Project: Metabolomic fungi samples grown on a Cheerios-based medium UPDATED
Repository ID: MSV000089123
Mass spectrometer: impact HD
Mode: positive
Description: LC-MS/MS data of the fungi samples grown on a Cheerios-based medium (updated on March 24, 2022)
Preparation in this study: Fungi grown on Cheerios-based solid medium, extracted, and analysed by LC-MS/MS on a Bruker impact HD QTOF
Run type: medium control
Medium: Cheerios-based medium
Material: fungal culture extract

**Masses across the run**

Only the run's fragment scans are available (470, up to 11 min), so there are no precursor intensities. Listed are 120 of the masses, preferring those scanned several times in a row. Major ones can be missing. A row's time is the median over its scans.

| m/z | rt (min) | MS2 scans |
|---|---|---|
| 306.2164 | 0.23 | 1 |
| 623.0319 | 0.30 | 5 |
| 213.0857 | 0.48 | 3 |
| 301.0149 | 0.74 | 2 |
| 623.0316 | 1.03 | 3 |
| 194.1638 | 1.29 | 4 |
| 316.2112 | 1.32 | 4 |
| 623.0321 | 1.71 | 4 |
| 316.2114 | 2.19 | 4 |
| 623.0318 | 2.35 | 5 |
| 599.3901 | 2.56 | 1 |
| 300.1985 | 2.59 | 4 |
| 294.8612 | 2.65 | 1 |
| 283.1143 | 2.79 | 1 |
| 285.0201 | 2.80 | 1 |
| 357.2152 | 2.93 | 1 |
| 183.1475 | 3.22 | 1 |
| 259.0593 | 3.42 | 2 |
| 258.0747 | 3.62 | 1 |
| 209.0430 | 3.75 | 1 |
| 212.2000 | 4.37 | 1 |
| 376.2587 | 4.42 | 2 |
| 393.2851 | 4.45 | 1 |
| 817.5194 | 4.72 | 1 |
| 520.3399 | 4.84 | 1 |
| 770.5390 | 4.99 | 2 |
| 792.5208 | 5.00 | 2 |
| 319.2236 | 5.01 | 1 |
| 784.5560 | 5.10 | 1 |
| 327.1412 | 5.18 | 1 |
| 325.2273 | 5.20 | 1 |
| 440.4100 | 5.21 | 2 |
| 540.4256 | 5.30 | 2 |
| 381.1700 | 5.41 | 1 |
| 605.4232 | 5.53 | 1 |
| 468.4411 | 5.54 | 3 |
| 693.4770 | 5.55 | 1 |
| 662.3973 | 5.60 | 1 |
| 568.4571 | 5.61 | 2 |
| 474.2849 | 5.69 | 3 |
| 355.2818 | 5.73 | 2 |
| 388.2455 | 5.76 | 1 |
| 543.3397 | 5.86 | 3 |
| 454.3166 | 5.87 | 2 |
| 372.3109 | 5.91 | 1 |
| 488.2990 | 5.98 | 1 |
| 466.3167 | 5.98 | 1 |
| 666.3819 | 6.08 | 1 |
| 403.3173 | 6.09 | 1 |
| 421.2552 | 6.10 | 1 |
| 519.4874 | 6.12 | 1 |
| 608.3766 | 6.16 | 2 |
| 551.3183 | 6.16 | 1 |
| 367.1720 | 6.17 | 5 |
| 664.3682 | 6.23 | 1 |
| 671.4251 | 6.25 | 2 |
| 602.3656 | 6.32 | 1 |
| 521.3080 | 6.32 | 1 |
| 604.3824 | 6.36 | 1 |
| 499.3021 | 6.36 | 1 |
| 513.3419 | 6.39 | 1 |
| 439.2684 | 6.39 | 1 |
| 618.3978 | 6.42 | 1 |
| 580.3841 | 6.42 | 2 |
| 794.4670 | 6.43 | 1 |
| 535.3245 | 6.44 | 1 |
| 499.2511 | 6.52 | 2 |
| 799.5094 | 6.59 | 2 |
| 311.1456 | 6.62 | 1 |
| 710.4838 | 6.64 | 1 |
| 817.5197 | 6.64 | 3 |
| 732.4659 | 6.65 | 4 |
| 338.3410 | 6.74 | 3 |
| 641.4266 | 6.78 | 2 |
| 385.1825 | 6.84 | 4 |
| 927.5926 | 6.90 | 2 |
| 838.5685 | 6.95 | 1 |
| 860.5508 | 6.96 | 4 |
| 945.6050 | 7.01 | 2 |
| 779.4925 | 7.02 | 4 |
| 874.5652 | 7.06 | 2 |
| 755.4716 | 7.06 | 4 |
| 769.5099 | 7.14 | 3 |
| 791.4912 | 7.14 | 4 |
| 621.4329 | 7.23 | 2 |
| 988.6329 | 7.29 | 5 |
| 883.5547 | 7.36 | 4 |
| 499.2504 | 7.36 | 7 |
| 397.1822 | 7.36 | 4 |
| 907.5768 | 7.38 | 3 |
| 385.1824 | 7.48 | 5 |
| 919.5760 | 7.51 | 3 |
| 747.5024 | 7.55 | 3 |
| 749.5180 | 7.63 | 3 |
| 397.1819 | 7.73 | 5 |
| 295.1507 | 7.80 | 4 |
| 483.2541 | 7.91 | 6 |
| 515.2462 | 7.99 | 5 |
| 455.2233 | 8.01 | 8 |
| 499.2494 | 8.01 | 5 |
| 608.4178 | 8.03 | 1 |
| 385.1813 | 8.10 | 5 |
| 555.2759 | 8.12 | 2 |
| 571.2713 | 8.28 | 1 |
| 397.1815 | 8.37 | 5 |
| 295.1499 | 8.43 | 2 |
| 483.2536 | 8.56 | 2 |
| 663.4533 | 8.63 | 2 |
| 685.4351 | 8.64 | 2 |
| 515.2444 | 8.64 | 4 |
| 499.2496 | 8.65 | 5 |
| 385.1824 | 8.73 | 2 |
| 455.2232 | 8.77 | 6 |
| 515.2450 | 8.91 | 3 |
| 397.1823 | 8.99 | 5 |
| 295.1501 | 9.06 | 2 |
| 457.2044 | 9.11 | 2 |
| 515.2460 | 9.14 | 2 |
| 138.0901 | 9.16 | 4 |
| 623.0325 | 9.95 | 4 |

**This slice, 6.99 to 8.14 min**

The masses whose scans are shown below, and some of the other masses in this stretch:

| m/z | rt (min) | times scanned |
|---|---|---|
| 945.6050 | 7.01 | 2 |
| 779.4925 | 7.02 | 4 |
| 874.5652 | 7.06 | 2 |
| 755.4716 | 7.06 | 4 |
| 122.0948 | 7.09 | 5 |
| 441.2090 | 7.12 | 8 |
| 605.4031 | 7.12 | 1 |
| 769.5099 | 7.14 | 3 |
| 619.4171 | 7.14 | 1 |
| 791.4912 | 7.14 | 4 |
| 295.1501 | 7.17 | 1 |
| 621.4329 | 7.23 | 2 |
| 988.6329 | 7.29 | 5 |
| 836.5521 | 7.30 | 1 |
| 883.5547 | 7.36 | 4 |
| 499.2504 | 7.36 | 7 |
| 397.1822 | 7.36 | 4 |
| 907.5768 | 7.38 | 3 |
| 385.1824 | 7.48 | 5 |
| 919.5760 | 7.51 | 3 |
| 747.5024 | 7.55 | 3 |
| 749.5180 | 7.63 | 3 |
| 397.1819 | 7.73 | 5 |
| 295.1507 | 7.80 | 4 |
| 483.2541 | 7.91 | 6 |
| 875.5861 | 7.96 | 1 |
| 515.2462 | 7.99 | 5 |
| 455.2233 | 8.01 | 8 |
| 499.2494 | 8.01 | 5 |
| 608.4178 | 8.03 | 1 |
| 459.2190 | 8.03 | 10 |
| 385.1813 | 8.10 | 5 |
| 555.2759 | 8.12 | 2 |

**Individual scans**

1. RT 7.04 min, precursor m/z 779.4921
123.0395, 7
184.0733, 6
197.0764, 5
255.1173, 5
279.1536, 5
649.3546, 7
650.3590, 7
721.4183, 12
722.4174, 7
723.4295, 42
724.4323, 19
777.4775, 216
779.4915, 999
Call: Ion formula probably C43H71O12+. This scan alone may not settle the call.

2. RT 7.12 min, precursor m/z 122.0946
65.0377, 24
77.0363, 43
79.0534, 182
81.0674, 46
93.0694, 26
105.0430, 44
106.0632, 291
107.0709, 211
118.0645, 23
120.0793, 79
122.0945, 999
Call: C8H12N+; most likely C8H11N as [M+H]+. No structure assigned. (p = 0.88).
Ranked candidates for C8H11N [M+H]+:
  2,4,6-Trimethylpyridine, Cc1cc(C)nc(C)c1, p=21%
  3,5-Xylidine, Cc1cc(C)cc(N)c1, p=4%
  2,3-Xylidine, Cc1cccc(N)c1C, p=3%
  2,4-Dimethylaniline, Cc1ccc(N)c(C)c1, p=3%
  other, p=69%
Peaks:
  65.0377: C5H5+ (loss of C3H7N)
  77.0363: C6H5+ (loss of C2H7N)
  79.0534: C6H7+ (loss of C2H5N)
  93.0694: C7H9+ (loss of CH3N)
  106.0632: C7H8N+ (loss of CH4)
  122.0945: precursor

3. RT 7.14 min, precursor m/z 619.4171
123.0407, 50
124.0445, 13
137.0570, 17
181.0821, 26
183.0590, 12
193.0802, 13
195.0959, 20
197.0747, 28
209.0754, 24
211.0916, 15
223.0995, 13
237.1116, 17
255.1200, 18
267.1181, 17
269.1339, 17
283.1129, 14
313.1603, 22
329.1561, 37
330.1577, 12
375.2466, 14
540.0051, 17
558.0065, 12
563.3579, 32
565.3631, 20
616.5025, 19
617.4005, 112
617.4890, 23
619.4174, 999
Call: Formula candidates: C34H60NaO8+ 0.12. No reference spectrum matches.

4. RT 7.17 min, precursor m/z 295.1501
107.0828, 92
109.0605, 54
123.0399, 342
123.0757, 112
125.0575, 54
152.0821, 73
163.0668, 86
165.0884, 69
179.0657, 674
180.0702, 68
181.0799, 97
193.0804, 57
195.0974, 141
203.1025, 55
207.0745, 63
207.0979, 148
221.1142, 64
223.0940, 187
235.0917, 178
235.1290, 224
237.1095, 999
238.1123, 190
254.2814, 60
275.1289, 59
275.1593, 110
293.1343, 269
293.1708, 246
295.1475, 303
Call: Ion formula probably C14H24NaO5+.

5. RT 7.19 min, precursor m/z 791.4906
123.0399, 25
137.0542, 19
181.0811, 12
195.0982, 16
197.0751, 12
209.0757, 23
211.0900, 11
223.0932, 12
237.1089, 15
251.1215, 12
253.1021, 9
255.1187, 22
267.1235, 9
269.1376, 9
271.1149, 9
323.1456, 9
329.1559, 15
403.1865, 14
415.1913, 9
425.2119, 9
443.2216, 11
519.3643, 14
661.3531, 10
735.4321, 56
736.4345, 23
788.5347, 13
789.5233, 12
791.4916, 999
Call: Ion formula probably C42H72NaO12+. This scan alone may not settle the call. (p = 0.75).
Peaks:
  197.0751: C8H14NaO4+
  211.0900: C9H16NaO4+
  251.1215: C12H20NaO4+
  253.1021: C11H18NaO5+
  269.1376: C14H21O5+
  661.3531: C34H54NaO11+
  791.4916: precursor

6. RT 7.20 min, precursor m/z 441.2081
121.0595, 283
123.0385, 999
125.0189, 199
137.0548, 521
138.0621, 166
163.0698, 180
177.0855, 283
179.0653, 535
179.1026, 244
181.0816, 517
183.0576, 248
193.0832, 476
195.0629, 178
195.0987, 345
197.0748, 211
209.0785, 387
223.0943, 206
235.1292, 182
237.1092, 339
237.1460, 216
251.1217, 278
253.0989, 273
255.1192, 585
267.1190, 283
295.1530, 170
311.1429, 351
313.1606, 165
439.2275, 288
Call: C20H34NaO9+; most likely C20H34O9 as [M+Na]+. No structure assigned. This scan alone may not settle the call. (p = 0.72).
Peaks:
  125.0189: C4H6NaO3+
  163.0698: C8H12NaO2+
  177.0855: C9H14NaO2+
  179.0653: C8H12NaO3+
  179.1026: C9H16NaO2+
  197.0748: C8H14NaO4+
  251.1217: C12H20NaO4+
  295.1530: C16H23O5+

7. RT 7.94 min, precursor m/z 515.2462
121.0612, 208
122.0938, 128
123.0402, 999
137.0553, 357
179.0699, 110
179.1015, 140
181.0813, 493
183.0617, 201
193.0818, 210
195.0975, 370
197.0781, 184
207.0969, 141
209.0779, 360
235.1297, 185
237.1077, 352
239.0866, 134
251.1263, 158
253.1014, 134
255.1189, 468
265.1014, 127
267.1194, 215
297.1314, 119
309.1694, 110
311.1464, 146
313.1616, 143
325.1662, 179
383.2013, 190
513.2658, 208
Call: Ion formula probably C23H40NaO11+. This scan alone may not settle the call. (p = 0.58).
Peaks:
  121.0612: C6H10NaO+
  179.0699: C10H11O3+
  179.1015: C9H16NaO2+
  193.0818: C9H14NaO3+
  195.0975: C9H16NaO3+
  207.0969: C10H16NaO3+
  239.0866: C10H16NaO5+
  251.1263: C14H19O4+
  309.1694: C17H25O5+
  383.2013: C18H32NaO7+

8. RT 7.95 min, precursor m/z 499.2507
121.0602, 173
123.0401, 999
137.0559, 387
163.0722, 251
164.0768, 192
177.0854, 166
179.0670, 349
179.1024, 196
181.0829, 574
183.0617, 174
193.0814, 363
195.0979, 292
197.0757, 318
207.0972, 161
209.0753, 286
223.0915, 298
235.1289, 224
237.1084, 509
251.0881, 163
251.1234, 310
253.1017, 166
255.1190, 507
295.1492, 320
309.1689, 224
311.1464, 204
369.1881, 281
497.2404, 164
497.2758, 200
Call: Formula candidates: C23H40NaO10+ 0.11. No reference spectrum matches.

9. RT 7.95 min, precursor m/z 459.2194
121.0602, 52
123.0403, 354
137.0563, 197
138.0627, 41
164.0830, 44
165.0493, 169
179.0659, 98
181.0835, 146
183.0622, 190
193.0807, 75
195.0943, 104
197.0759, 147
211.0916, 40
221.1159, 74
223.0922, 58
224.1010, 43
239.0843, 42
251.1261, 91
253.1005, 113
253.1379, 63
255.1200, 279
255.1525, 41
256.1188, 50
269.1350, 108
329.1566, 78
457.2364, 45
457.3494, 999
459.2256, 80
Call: Likely magnesium adduct ion: MgC16H38N3O8Cl+. (p = 0.85)

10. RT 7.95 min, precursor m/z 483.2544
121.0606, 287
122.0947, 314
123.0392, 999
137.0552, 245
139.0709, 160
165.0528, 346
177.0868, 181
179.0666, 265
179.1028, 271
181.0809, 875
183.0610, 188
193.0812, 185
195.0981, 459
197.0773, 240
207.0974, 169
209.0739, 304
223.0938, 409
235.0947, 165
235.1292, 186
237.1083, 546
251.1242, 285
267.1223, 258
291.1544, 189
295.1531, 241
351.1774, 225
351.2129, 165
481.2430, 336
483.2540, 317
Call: Ion formula probably C23H40NaO9+. This scan alone may not settle the call. (p = 0.70).
Peaks:
  121.0606: C6H10NaO+
  139.0709: C6H12NaO2+
  165.0528: C9H9O3+
  177.0868: C9H14NaO2+
  179.0666: C8H12NaO3+
  179.1028: C9H16NaO2+
  183.0610: C7H12NaO4+
  193.0812: C9H14NaO3+
  207.0974: C10H16NaO3+
  235.0947: C13H15O4+
  267.1223: C14H19O5+
  291.1544: C15H24NaO4+
  295.1531: C16H23O5+
  351.1774: C17H28NaO6+
  483.2540: precursor

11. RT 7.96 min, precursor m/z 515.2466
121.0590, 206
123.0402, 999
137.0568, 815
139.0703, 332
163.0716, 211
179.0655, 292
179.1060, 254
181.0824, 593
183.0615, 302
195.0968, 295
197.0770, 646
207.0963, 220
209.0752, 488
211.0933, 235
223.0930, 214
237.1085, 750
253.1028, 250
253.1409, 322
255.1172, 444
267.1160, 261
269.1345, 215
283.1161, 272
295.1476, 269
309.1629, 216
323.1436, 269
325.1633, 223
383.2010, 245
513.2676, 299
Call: Ion formula probably C23H40NaO11+. This scan alone may not settle the call. (p = 0.66).
Peaks:
  139.0703: C6H12NaO2+
  163.0716: C8H12NaO2+
  179.0655: C8H12NaO3+
  179.1060: C11H15O2+
  183.0615: C7H12NaO4+
  195.0968: C9H16NaO3+
  197.0770: C8H14NaO4+
  207.0963: C10H16NaO3+
  283.1161: C14H19O6+
  295.1476: C14H24NaO5+
  309.1629: C15H26NaO5+
  323.1436: C15H24NaO6+
  325.1633: C17H25O6+
  383.2010: C18H32NaO7+

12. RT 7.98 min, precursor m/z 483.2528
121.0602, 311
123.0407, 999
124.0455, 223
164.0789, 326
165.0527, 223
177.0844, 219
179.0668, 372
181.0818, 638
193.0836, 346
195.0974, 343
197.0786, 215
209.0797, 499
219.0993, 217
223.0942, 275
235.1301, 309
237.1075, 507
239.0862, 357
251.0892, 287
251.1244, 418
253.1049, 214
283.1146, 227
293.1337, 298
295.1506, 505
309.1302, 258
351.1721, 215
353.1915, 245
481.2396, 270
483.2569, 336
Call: Ion formula probably C23H40NaO9+. This scan alone may not settle the call. (p = 0.71).
Peaks:
  121.0602: C6H10NaO+
  165.0527: C9H9O3+
  195.0974: C9H16NaO3+
  239.0862: C10H16NaO5+
  293.1337: C14H22NaO5+
  309.1302: C14H22NaO6+
  351.1721: C17H28NaO6+
  483.2569: precursor

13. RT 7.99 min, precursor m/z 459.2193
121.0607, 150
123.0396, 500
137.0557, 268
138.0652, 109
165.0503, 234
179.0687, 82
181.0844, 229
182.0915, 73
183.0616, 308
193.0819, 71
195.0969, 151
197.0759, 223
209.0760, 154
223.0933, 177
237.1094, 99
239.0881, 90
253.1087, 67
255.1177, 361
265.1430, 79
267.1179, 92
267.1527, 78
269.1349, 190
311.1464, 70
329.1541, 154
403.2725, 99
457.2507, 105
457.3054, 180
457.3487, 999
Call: Likely magnesium adduct ion: MgC16H38N3O8Cl+. (p = 0.85)

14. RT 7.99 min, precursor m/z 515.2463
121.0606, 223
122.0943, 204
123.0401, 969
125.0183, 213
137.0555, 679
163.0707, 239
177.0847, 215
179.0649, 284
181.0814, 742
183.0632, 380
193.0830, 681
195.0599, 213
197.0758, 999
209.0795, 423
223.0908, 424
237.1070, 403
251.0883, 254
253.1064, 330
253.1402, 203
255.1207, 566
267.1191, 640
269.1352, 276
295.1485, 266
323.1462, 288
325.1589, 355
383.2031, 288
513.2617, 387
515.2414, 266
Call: Ion formula probably C23H40NaO11+. This scan alone may not settle the call. (p = 0.57).
Peaks:
  121.0606: C6H10NaO+
  125.0183: C4H6NaO3+
  163.0707: C8H12NaO2+
  179.0649: C8H12NaO3+
  183.0632: C9H11O4+
  195.0599: C8H12NaO4+
  197.0758: C8H14NaO4+
  223.0908: C10H16NaO4+
  253.1064: C13H17O5+
  323.1462: C15H24NaO6+
  515.2414: precursor

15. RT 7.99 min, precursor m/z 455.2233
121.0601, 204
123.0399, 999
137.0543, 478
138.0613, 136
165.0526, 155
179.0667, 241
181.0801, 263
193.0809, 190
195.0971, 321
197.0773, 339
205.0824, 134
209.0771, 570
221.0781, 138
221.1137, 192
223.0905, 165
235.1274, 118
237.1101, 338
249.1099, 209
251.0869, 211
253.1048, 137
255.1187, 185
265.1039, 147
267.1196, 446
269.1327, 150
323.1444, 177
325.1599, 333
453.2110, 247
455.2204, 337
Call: C21H36NaO9+; most likely C21H36O9 as [M+Na]+. No structure assigned. This scan alone may not settle the call. (p = 0.76).
Peaks:
  121.0601: C6H10NaO+
  165.0526: C9H9O3+
  179.0667: C8H12NaO3+
  193.0809: C9H14NaO3+
  195.0971: C9H16NaO3+
  223.0905: C10H16NaO4+
  235.1274: C12H20NaO3+
  251.0869: C11H16NaO5+
  265.1039: C12H18NaO5+
  269.1327: C12H22NaO5+
  323.1444: C15H24NaO6+
  455.2204: precursor

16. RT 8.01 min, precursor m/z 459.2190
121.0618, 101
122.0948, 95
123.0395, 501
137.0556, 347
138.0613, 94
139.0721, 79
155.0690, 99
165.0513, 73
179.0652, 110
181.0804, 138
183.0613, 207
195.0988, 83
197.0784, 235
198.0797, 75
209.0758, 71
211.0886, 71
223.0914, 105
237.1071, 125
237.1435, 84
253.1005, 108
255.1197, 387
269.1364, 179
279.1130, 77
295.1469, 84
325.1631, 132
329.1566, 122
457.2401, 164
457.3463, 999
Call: Likely magnesium adduct ion: MgC16H38N3O8Cl+. (p = 0.85)

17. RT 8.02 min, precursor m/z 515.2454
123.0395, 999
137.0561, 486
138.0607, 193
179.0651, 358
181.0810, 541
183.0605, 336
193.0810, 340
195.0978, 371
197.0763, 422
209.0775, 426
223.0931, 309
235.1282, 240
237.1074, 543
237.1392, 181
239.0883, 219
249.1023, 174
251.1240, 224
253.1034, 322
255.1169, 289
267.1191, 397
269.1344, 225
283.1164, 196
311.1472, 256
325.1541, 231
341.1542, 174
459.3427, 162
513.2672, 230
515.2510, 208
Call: Ion formula probably C23H40NaO11+. This scan alone may not settle the call. (p = 0.69).
Peaks:
  179.0651: C8H12NaO3+
  183.0605: C7H12NaO4+
  193.0810: C9H14NaO3+
  197.0763: C8H14NaO4+
  235.1282: C12H20NaO3+
  283.1164: C14H19O6+
  311.1472: C16H23O6+

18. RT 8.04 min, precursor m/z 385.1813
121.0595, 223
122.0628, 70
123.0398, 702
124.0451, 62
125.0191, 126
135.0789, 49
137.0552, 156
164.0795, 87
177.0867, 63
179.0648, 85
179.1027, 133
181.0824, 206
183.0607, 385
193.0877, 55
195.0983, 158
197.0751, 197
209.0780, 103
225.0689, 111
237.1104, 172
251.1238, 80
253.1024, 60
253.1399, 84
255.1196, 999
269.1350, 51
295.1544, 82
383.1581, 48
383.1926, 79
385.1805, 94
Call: Ion formula probably C17H30NaO8+. (p = 0.60).
Peaks:
  125.0191: C4H6NaO3+
  135.0789: C9H11O+
  177.0867: C9H14NaO2+
  179.0648: C8H12NaO3+
  179.1027: C9H16NaO2+
  183.0607: C7H12NaO4+
  197.0751: C8H14NaO4+
  253.1024: C11H18NaO5+
  253.1399: C12H22NaO4+
  295.1544: C16H23O5+
  385.1805: precursor

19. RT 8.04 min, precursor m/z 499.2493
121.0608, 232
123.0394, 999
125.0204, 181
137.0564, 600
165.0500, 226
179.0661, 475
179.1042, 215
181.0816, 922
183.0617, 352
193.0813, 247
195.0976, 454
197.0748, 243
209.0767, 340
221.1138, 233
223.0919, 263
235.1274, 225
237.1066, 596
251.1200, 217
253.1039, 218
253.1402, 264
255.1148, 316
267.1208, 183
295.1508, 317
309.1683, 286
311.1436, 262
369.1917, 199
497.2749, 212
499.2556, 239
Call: Formula candidates: C23H40NaO10+ 0.12. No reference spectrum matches.

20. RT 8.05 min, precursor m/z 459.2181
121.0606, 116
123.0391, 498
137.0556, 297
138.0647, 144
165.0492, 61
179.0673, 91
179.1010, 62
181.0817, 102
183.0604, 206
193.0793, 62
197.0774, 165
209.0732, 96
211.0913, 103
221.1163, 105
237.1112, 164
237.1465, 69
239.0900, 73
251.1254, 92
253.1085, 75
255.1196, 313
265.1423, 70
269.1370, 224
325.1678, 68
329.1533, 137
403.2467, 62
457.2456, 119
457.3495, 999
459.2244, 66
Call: Likely magnesium adduct ion: MgC16H38N3O8Cl+. (p = 0.85)

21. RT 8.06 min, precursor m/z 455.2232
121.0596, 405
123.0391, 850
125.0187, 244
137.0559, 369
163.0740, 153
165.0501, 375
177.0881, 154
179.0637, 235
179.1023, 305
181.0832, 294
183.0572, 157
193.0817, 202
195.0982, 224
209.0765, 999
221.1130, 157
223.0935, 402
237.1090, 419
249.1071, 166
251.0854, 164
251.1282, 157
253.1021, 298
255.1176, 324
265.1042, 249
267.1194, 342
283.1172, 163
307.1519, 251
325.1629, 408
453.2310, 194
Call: C21H36NaO9+; most likely C21H36O9 as [M+Na]+. No structure assigned. This scan alone may not settle the call. (p = 0.77).
Peaks:
  121.0596: C6H10NaO+
  125.0187: C4H6NaO3+
  163.0740: C10H11O2+
  165.0501: C7H10NaO3+
  179.1023: C9H16NaO2+
  193.0817: C9H14NaO3+
  249.1071: C12H18NaO4+
  251.0854: C11H16NaO5+
  251.1282: C14H19O4+
  253.1021: C11H18NaO5+
  255.1176: C11H20NaO5+
  265.1042: C12H18NaO5+
  283.1172: C14H19O6+
  307.1519: C15H24NaO5+
  325.1629: C17H25O6+

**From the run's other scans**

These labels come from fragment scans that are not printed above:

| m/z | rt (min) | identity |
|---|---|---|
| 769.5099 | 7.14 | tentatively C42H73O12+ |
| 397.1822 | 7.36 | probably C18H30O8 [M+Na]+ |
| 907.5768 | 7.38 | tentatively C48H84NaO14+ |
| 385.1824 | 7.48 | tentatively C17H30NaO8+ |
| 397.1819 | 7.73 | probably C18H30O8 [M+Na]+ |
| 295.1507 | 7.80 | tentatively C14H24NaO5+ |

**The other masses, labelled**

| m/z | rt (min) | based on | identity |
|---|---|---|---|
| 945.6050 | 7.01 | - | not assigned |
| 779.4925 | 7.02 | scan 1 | tentatively C43H71O12+ |
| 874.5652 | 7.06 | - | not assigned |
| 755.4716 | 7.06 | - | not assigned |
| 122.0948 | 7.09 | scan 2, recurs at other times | probably C8H11N [M+H]+ (perhaps background, or a peak's tail) |
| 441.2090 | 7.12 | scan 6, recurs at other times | probably C20H34O9 [M+Na]+ (perhaps background, or a peak's tail) |
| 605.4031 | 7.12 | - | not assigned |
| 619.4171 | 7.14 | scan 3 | not assigned |
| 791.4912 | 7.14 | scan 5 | tentatively C42H72NaO12+ |
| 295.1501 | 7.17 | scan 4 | tentatively C14H24NaO5+ |
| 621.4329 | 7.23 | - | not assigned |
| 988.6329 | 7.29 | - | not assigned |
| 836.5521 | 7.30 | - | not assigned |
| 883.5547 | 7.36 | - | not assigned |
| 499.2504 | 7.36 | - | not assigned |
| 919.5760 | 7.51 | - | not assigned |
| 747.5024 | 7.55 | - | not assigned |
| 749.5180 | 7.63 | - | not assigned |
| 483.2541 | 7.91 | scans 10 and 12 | tentatively C23H40NaO9+ |
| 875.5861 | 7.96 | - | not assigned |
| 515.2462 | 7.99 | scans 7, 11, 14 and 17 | tentatively C23H40NaO11+ |
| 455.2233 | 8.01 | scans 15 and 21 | probably C21H36O9 [M+Na]+ |
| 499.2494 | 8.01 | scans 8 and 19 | not assigned |
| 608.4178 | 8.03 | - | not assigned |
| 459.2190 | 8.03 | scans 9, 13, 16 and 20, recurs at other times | probably a magnesium adduct ion (perhaps background, or a peak's tail) |
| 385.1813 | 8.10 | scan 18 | tentatively C17H30NaO8+ |
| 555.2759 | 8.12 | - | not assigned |